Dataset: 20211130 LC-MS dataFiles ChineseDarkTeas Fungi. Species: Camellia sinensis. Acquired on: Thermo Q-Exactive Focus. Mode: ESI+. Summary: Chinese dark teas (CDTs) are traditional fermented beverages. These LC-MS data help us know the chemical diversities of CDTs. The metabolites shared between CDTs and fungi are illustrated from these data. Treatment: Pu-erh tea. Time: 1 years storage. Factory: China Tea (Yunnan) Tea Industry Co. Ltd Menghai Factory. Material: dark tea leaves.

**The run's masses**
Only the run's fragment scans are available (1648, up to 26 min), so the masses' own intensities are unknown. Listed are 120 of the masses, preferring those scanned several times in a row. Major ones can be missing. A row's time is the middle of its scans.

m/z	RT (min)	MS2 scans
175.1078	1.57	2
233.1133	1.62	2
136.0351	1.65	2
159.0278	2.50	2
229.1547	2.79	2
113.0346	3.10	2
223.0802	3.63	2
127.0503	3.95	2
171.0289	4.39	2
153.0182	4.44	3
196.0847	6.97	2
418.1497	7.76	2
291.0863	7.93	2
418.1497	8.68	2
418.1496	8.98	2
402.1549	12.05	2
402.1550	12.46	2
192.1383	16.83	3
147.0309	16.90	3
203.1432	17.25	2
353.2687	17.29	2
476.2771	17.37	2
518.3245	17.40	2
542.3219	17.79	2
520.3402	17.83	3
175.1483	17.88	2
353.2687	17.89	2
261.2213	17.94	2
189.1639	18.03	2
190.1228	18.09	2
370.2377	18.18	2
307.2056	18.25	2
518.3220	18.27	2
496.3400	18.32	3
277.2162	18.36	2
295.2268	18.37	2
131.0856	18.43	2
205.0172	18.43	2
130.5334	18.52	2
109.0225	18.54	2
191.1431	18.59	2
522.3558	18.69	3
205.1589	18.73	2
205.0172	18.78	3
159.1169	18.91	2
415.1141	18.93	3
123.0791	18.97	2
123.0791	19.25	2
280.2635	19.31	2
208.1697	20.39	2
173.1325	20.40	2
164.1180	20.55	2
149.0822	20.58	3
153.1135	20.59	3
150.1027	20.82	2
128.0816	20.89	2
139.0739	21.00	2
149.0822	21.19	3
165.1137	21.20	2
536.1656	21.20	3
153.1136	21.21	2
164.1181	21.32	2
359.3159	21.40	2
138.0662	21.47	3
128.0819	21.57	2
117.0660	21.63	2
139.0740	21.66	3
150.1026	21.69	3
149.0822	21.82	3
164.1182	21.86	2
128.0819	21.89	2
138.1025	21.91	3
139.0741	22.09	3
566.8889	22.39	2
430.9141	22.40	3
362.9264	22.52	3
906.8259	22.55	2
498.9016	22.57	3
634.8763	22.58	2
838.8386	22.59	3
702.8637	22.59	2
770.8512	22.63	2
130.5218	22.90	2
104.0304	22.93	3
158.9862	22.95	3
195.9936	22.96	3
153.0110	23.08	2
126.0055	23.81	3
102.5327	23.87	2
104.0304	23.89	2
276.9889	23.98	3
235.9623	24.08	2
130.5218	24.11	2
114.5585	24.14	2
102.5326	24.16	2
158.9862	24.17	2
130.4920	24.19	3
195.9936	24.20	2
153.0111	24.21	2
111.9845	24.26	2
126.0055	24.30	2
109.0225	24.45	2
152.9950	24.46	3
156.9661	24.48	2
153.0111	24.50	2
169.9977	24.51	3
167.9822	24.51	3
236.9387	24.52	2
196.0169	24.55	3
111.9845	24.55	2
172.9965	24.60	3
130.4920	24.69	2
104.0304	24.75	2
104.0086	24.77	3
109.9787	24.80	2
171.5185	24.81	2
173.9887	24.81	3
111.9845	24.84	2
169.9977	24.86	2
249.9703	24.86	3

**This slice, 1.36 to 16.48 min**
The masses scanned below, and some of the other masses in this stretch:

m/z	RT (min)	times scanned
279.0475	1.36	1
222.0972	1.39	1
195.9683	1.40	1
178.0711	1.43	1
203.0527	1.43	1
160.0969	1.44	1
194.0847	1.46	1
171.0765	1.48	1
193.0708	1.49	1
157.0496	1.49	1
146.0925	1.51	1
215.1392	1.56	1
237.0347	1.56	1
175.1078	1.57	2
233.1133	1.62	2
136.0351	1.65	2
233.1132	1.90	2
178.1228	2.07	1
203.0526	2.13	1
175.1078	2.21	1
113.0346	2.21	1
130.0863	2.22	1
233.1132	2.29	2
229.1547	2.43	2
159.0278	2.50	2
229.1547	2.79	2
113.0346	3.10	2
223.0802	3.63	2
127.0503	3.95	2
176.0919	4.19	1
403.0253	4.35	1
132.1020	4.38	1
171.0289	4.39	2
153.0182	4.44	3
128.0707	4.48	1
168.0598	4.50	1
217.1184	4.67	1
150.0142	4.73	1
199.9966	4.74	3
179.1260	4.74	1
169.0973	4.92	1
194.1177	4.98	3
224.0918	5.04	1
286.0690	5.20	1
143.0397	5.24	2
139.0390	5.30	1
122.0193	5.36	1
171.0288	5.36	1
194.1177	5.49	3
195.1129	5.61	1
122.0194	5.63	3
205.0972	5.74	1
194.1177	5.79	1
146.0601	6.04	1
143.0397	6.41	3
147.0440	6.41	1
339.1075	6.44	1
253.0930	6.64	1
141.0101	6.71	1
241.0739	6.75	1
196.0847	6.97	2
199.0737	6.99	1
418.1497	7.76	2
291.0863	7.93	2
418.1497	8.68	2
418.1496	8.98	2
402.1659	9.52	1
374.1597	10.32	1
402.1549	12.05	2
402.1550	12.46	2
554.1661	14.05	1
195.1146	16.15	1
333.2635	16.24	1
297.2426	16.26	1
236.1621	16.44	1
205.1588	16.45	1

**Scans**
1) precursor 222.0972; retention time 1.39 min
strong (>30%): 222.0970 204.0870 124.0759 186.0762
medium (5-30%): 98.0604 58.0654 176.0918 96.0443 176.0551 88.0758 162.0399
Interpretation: C8H16NO6+; most likely C8H15NO6 as [M+H]+. No structure assigned.
Candidates for C8H15NO6 [M+H]+, with the chance of each:
  N-ethyl-3,4,5,6-tetrahydroxyoxane-2-carboxamide, CCNC(=O)C1OC(O)C(O)C(O)C1O: 0.31
  none of these: 0.69
Peaks:
  m/z 222.0970 C8H16NO6+ (precursor)
  m/z 204.0870 C8H14NO5+ (loss of H2O)
  m/z 186.0762 C8H12NO4+ (loss of 2 H2O)
  m/z 176.0918 C7H14NO4+ (loss of CH2O2)
  m/z 176.0551 C6H10NO5+ (loss of C2H6O)
  m/z 162.0399 C5H8NO5+ (loss of C3H8O)
  m/z 124.0759 C7H10NO+
  m/z 98.0604 C5H8NO+
  m/z 96.0443 C5H6NO+
  m/z 88.0758 C4H10NO+
  m/z 58.0654 C3H8N+

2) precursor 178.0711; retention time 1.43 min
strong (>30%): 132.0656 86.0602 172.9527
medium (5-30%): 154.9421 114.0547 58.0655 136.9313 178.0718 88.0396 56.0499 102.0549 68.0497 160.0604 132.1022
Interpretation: C6H12NO5+; most likely C6H11NO5 as [M+H]+. No structure assigned. Likely class: Carboxylic acids and derivatives.
Candidates for C6H11NO5 [M+H]+, with the chance of each:
  2-(carboxymethylamino)-3-hydroxybutanoic acid, CC(O)C(NCC(=O)O)C(=O)O: 0.45
  CC(NC(CO)C(=O)O)C(=O)O (in silico): 0.04
  N-(2-hydroxyethyl)iminodiacetic acid, O=C(O)CN(CCO)CC(=O)O: 0.03
  none of these: 0.48
Peaks:
  m/z 178.0718 C6H12NO5+ (precursor)
  m/z 160.0604 C6H10NO4+ (loss of H2O)
  m/z 132.0656 C5H10NO3+ (loss of CH2O2)
  m/z 114.0547 C5H8NO2+ (loss of CH2O2 + H2O)
  m/z 102.0549 C4H8NO2+ (loss of C2H4O3)
  m/z 88.0396 C3H6NO2+ (loss of C3H6O3)
  m/z 86.0602 C4H8NO+ (loss of C2H4O4)
  m/z 68.0497 C4H6N+
  m/z 58.0655 C3H8N+
  m/z 56.0499 C3H6N+

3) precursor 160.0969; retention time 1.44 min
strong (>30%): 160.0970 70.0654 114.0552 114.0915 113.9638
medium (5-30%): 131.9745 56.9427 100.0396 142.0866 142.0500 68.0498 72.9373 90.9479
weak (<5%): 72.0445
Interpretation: C7H14NO3+; most likely C7H13NO3 as [M+H]+. No structure assigned.
Candidates for C7H13NO3 [M+H]+, with the chance of each:
  Medicanine, O=C(O)C1CCN1CCCO: 0.42
  1-(2-hydroxyethyl)pyrrolidine-2-carboxylic acid, O=C(O)C1CCCN1CCO: 0.06
  1-(1-hydroxyethyl)pyrrolidine-2-carboxylic acid, CC(O)N1CCCC1C(=O)O: 0.05
  none of these: 0.47
Peaks:
  m/z 160.0970 C7H14NO3+ (precursor)
  m/z 142.0866 C7H12NO2+ (loss of H2O)
  m/z 114.0915 C6H12NO+ (loss of CH2O2)
  m/z 114.0552 C5H8NO2+ (loss of C2H6O)
  m/z 100.0396 C4H6NO2+ (loss of C3H8O)
  m/z 72.0445 C3H6NO+ (loss of C4H8O2)
  m/z 70.0654 C4H8N+ (loss of C3H6O3)
  m/z 68.0498 C4H6N+ (loss of C3H8O3)

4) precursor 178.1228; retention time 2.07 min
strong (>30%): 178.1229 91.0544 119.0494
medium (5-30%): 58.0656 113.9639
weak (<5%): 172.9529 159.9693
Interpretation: The ion is C11H16NO+.
Candidates for C11H16NO [M]+, with the chance of each:
  (3-formylphenyl)methyl-trimethylazanium, C[N+](C)(C)Cc1cccc(C=O)c1: 0.34
  (2-formylphenyl)methyl-trimethylazanium, C[N+](C)(C)Cc1ccccc1C=O: 0.27
  trimethyl(phenacyl)azanium, C[N+](C)(C)CC(=O)c1ccccc1: 0.16
  (4-formylphenyl)methyl-trimethylazanium, C[N+](C)(C)Cc1ccc(C=O)cc1: 0.04
  none of these: 0.19
Peaks:
  m/z 178.1229 C11H16NO+ (precursor)
  m/z 119.0494 C8H7O+ (loss of C3H9N)
  m/z 91.0544 C7H7+ (loss of C4H9NO)
  m/z 58.0656 C3H8N+

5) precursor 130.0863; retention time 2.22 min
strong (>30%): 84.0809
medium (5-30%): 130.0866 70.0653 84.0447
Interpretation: The ion is C6H12NO2+.
Peaks:
  m/z 130.0866 C6H12NO2+ (precursor)
  m/z 84.0809 C5H10N+ (loss of CH2O2)
  m/z 84.0447 C4H6NO+ (loss of C2H6O)
  m/z 70.0653 C4H8N+ (loss of C2H4O2)

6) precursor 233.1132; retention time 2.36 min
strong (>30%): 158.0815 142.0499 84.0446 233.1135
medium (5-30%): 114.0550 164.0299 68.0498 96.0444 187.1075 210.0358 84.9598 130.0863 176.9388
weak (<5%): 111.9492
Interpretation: C9H17N2O5+; most likely C9H16N2O5 as [M+H]+. No structure assigned. Likely class: Carboxylic acids and derivatives.
Peaks:
  m/z 233.1135 C9H17N2O5+ (precursor)
  m/z 187.1075 C8H15N2O3+ (loss of CH2O2)
  m/z 158.0815 C7H12NO3+ (loss of C2H5NO2)
  m/z 142.0499 C6H8NO3+ (loss of C3H9NO2)
  m/z 130.0863 C6H12NO2+
  m/z 114.0550 C5H8NO2+
  m/z 96.0444 C5H6NO+
  m/z 84.0446 C4H6NO+
  m/z 68.0498 C4H6N+

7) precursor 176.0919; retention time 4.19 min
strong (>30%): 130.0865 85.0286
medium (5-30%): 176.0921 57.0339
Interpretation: C7H14NO4+; most likely C7H13NO4 as [M+H]+. No structure assigned. Likely class: Carboxylic acids and derivatives.
Peaks:
  m/z 176.0921 C7H14NO4+ (precursor)
  m/z 130.0865 C6H12NO2+ (loss of CH2O2)
  m/z 85.0286 C4H5O2+ (loss of C3H9NO2)
  m/z 57.0339 C3H5O+

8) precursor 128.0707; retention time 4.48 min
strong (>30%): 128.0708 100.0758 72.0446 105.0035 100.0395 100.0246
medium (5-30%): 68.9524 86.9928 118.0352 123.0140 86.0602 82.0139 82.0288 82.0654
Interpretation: The ion is C6H10NO2+.

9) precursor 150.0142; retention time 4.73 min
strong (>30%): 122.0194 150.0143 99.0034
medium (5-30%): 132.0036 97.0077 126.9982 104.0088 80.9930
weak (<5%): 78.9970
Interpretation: Mass differences fit H2O to 132.0036, CO to 122.0194.

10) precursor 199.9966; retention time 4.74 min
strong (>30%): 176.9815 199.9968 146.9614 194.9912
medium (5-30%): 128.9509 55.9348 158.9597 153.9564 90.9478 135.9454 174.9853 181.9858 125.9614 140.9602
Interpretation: Reads as inorganic or metal-containing ion.

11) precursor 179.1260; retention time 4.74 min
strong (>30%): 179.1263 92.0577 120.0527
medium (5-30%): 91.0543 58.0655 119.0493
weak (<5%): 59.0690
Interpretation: The ion is C11H16NO+. What was isolated is the M+1 isotope of that ion.

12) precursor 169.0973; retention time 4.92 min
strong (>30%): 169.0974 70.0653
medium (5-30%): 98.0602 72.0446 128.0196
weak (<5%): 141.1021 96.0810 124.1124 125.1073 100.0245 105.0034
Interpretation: Likely Cyclo(-Ala-Pro), CC1N=C(O)C2CCCN2C1=O (C8H12N2O2, [M+H]+). Likely class: Carboxylic acids and derivatives.
Candidates for C8H12N2O2 [M+H]+, with the chance of each:
  Cyclo(-Ala-Pro), CC1N=C(O)C2CCCN2C1=O: 0.70
  none of these: 0.30
Peaks:
  m/z 169.0974 C8H13N2O2+ (precursor)
  m/z 141.1021 C7H13N2O+ (loss of CO)
  m/z 125.1073 C7H13N2+ (loss of CO2)
  m/z 98.0602 C5H8NO+ (loss of C3H5NO)
  m/z 96.0810 C6H10N+ (loss of C2H3NO2)
  m/z 72.0446 C3H6NO+ (loss of C5H7NO)
  m/z 70.0653 C4H8N+ pyrrolinium (proline/pyrrolidine immonium)

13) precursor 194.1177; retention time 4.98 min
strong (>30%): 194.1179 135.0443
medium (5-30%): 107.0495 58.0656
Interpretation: C11H16NO2+; most likely C11H16NO2 as [M]+. No structure assigned.
Candidates for C11H16NO2 [M]+, with the chance of each:
  (4-carboxyphenyl)methyl-trimethylazanium, C[N+](C)(C)Cc1ccc(C(=O)O)cc1: 0.52
  (3-carboxyphenyl)methyl-trimethylazanium, C[N+](C)(C)Cc1cccc(C(=O)O)c1: 0.06
  none of these: 0.42
Peaks:
  m/z 194.1179 C11H16NO2+ (precursor)
  m/z 135.0443 C8H7O2+ (loss of C3H9N)
  m/z 107.0495 C7H7O+ (loss of C4H9NO)
  m/z 58.0656 C3H8N+

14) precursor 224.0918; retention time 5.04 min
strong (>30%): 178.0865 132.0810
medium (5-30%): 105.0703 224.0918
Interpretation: Tentatively 2-(carboxymethylamino)-3-phenylpropanoic acid, O=C(O)CNC(Cc1ccccc1)C(=O)O (C11H13NO4, [M+H]+). Likely class: Carboxylic acids and derivatives.
Candidates for C11H13NO4 [M+H]+, with the chance of each:
  2-(carboxymethylamino)-3-phenylpropanoic acid, O=C(O)CNC(Cc1ccccc1)C(=O)O: 0.52
  none of these: 0.48
Peaks:
  m/z 224.0918 C11H14NO4+ (precursor)
  m/z 178.0865 C10H12NO2+ (loss of CH2O2)
  m/z 132.0810 C9H10N+ (loss of C2H4O4)
  m/z 105.0703 C8H9+

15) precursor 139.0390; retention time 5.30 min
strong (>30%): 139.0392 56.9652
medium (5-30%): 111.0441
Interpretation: The ion is C7H7O3+. A better scan would help confirm this.

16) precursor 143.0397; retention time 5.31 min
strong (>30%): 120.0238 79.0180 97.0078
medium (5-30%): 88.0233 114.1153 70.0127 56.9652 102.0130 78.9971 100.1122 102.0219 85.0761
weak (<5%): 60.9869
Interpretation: Not annotated.

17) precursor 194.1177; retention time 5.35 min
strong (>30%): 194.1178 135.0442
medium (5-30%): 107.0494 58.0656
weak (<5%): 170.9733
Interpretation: C11H16NO2+; most likely C11H16NO2 as [M]+. No structure assigned.
Candidates for C11H16NO2 [M]+, with the chance of each:
  (4-carboxyphenyl)methyl-trimethylazanium, C[N+](C)(C)Cc1ccc(C(=O)O)cc1: 0.52
  (3-carboxyphenyl)methyl-trimethylazanium, C[N+](C)(C)Cc1cccc(C(=O)O)c1: 0.06
  none of these: 0.42
Peaks:
  m/z 194.1178 C11H16NO2+ (precursor)
  m/z 135.0442 C8H7O2+ (loss of C3H9N)
  m/z 107.0494 C7H7O+ (loss of C4H9NO)
  m/z 58.0656 C3H8N+

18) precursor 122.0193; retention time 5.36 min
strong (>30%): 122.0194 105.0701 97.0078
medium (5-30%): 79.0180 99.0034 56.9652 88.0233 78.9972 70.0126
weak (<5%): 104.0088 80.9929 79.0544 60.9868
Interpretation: Unassigned.

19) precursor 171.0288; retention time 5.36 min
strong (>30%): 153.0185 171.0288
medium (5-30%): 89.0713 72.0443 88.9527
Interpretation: Likely Phloroglucinol carboxylic acid, O=C(O)c1c(O)cc(O)cc1O (C7H6O5, [M+H]+). Likely class: Benzene and substituted derivatives.
Candidates for C7H6O5 [M+H]+, with the chance of each:
  Phloroglucinol carboxylic acid, O=C(O)c1c(O)cc(O)cc1O: 0.74
  4-hydroxy-2-methyl-6-oxopyran-3-carboxylic acid, Cc1oc(=O)cc(O)c1C(=O)O: 0.05
  none of these: 0.21
Peaks:
  m/z 171.0288 C7H7O5+ (precursor)
  m/z 153.0185 C7H5O4+ (loss of H2O)

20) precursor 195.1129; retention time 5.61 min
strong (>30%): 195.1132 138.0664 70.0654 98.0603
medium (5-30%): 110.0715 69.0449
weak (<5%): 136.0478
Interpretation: The ion is C10H15N2O2+.

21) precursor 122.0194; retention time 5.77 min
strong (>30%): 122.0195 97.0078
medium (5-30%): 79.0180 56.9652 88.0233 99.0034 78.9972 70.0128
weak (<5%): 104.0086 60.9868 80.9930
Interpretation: Mass differences fit H2O to 104.0086.

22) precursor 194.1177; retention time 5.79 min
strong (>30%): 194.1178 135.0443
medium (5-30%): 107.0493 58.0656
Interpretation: C11H16NO2+; most likely C11H16NO2 as [M]+. No structure assigned.
Candidates for C11H16NO2 [M]+, with the chance of each:
  (4-carboxyphenyl)methyl-trimethylazanium, C[N+](C)(C)Cc1ccc(C(=O)O)cc1: 0.52
  (3-carboxyphenyl)methyl-trimethylazanium, C[N+](C)(C)Cc1cccc(C(=O)O)c1: 0.06
  none of these: 0.42
Peaks:
  m/z 194.1178 C11H16NO2+ (precursor)
  m/z 135.0443 C8H7O2+ (loss of C3H9N)
  m/z 107.0493 C7H7O+ (loss of C4H9NO)
  m/z 58.0656 C3H8N+

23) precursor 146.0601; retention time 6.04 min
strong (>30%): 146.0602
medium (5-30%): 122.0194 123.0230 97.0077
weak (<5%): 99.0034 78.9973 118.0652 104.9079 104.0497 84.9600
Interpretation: Best ion formula, uncertain: C9H8NO+. A better scan would help confirm this.

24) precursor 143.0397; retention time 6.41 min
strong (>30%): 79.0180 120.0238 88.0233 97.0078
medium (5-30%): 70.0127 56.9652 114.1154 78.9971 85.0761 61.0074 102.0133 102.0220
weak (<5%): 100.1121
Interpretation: No annotation.

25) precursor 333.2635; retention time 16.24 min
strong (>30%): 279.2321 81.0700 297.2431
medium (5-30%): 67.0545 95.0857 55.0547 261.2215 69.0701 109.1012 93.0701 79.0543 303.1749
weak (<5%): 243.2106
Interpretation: C18H37O5+; most likely C18H36O5 as [M+H]+. No structure assigned. Likely class: Fatty Acyls.
Peaks:
  m/z 297.2431 C18H33O3+ (loss of 2 H2O)
  m/z 279.2321 C18H31O2+ (loss of 3 H2O)
  m/z 261.2215 C18H29O+
  m/z 243.2106 C18H27+
  m/z 109.1012 C8H13+
  m/z 95.0857 C7H11+
  m/z 93.0701 C7H9+
  m/z 81.0700 C6H9+
  m/z 79.0543 C6H7+
  m/z 69.0701 C5H9+
  m/z 67.0545 C5H7+
  m/z 55.0547 C4H7+

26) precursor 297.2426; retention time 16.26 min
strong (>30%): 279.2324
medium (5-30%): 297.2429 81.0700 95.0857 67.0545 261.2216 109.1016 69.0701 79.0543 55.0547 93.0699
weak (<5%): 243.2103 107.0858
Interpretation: Comes out with scan 25, and the two masses fit one molecule, C18H36O5, as [M+H]+ there and [M+H-2H2O]+ here. That would make the ion C18H33O3+.
Peaks:
  m/z 297.2429 C18H33O3+ (precursor)
  m/z 279.2324 C18H31O2+ (loss of H2O)
  m/z 261.2216 C18H29O+ (loss of 2 H2O)
  m/z 243.2103 C18H27+ (loss of 3 H2O)
  m/z 109.1016 C8H13+
  m/z 107.0858 C8H11+
  m/z 95.0857 C7H11+
  m/z 93.0699 C7H9+
  m/z 81.0700 C6H9+
  m/z 79.0543 C6H7+
  m/z 69.0701 C5H9+
  m/z 67.0545 C5H7+
  m/z 55.0547 C4H7+

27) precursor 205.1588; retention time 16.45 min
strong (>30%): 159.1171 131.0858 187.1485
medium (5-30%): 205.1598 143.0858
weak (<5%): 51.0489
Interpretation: The ion is C14H21O+.
Peaks:
  m/z 205.1598 C14H21O+ (precursor)
  m/z 187.1485 C14H19+ (loss of H2O)
  m/z 159.1171 C12H15+ (loss of C2H6O)
  m/z 143.0858 C11H11+
  m/z 131.0858 C10H11+ (loss of C4H10O)

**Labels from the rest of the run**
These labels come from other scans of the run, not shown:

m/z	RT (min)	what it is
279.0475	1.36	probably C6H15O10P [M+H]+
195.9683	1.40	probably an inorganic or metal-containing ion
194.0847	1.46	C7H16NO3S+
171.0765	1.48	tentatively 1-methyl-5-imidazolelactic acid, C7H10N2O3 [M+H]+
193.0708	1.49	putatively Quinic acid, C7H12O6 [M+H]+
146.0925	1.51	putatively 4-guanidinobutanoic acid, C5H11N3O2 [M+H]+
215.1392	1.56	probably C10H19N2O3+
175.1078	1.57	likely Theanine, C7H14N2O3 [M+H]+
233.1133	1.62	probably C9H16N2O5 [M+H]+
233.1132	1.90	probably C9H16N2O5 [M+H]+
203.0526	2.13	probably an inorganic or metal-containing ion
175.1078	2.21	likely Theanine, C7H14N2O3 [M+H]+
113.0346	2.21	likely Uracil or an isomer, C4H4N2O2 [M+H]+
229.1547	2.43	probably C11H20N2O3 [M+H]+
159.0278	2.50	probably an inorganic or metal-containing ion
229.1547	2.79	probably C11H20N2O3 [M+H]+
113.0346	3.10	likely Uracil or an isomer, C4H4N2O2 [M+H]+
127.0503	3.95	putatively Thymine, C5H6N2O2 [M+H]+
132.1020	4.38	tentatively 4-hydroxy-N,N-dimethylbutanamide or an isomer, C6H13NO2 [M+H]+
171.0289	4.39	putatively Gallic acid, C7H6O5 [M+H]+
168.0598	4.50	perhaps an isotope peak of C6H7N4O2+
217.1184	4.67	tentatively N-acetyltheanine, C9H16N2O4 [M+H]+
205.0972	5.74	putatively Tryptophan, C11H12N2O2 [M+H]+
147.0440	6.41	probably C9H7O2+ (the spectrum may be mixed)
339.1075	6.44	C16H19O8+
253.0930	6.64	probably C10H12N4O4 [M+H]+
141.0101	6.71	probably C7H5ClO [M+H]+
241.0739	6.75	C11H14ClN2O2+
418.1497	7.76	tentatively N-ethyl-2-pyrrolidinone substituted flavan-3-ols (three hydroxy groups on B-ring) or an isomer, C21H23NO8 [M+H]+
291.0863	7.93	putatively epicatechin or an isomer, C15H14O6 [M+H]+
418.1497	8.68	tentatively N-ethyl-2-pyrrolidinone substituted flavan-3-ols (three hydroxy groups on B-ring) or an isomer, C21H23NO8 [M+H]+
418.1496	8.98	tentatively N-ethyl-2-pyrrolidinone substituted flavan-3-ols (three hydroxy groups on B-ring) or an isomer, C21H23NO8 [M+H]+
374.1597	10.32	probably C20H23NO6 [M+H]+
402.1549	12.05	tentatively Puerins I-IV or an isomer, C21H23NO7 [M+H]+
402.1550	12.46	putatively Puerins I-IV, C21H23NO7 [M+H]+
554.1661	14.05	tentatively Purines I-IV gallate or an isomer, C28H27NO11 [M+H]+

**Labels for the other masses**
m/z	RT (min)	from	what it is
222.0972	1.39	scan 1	probably C8H15NO6 [M+H]+
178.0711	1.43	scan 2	probably C6H11NO5 [M+H]+
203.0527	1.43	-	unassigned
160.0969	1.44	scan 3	probably C7H13NO3 [M+H]+
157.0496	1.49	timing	probably [M+H-2H2O]+ of the molecule that gives 193.0708 (putatively Quinic acid)
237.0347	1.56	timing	probably [M+2Na-H]+ of the molecule that gives 193.0708 (putatively Quinic acid)
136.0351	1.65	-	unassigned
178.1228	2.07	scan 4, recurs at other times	C11H16NO+ (perhaps background, or a peak's tail)
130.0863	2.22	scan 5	C6H12NO2+
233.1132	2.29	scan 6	probably C9H16N2O5 [M+H]+
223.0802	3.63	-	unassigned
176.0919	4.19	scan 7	probably C7H13NO4 [M+H]+
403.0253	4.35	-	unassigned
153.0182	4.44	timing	probably [M+H-H2O]+ of the molecule that gives 171.0289 (putatively Gallic acid)
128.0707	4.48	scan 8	probably C6H10NO2+
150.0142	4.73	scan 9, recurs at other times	unassigned (perhaps background, or a peak's tail)
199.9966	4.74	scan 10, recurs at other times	probably an inorganic or metal-containing ion (perhaps background, or a peak's tail)
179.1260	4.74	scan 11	perhaps an isotope peak of C11H16NO+
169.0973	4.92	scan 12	likely Cyclo(-Ala-Pro), C8H12N2O2 [M+H]+
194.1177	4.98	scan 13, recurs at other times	probably C11H16NO2 [M]+ (perhaps background, or a peak's tail)
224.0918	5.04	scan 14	tentatively 2-(carboxymethylamino)-3-phenylpropanoic acid, C11H13NO4 [M+H]+
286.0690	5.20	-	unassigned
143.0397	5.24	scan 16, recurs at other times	unassigned (perhaps background, or a peak's tail)
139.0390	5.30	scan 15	probably C7H7O3+
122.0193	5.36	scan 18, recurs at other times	unassigned (perhaps background, or a peak's tail)
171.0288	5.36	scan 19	likely Phloroglucinol carboxylic acid, C7H6O5 [M+H]+
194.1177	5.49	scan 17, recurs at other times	probably C11H16NO2 [M]+ (perhaps background, or a peak's tail)
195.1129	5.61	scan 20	probably C10H15N2O2+
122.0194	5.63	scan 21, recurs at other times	unassigned (perhaps background, or a peak's tail)
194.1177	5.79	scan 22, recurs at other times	probably C11H16NO2 [M]+ (perhaps background, or a peak's tail)
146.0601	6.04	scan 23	tentatively C9H8NO+
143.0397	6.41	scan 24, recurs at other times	unassigned (perhaps background, or a peak's tail)
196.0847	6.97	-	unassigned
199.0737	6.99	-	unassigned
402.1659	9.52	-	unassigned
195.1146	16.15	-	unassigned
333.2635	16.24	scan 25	probably C18H36O5 [M+H]+
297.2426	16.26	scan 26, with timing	probably [M+H-2H2O]+ of the molecule that gives 333.2635 (C18H36O5)
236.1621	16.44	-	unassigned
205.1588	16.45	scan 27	C14H21O+

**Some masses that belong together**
- At 1.49 min, 3 masses probably come from one molecule, putatively Quinic acid (C7H12O6): 193.0708 [M+H]+, 157.0496 [M+H-2H2O]+ and 237.0347 [M+2Na-H]+.
- At 4.39 min, 2 masses probably come from one molecule, putatively Gallic acid (C7H6O5): 171.0289 [M+H]+ and 153.0182 [M+H-H2O]+.
- At 16.24 min, 2 masses probably come from one molecule, C18H36O5: 333.2635 [M+H]+ and 297.2426 [M+H-2H2O]+.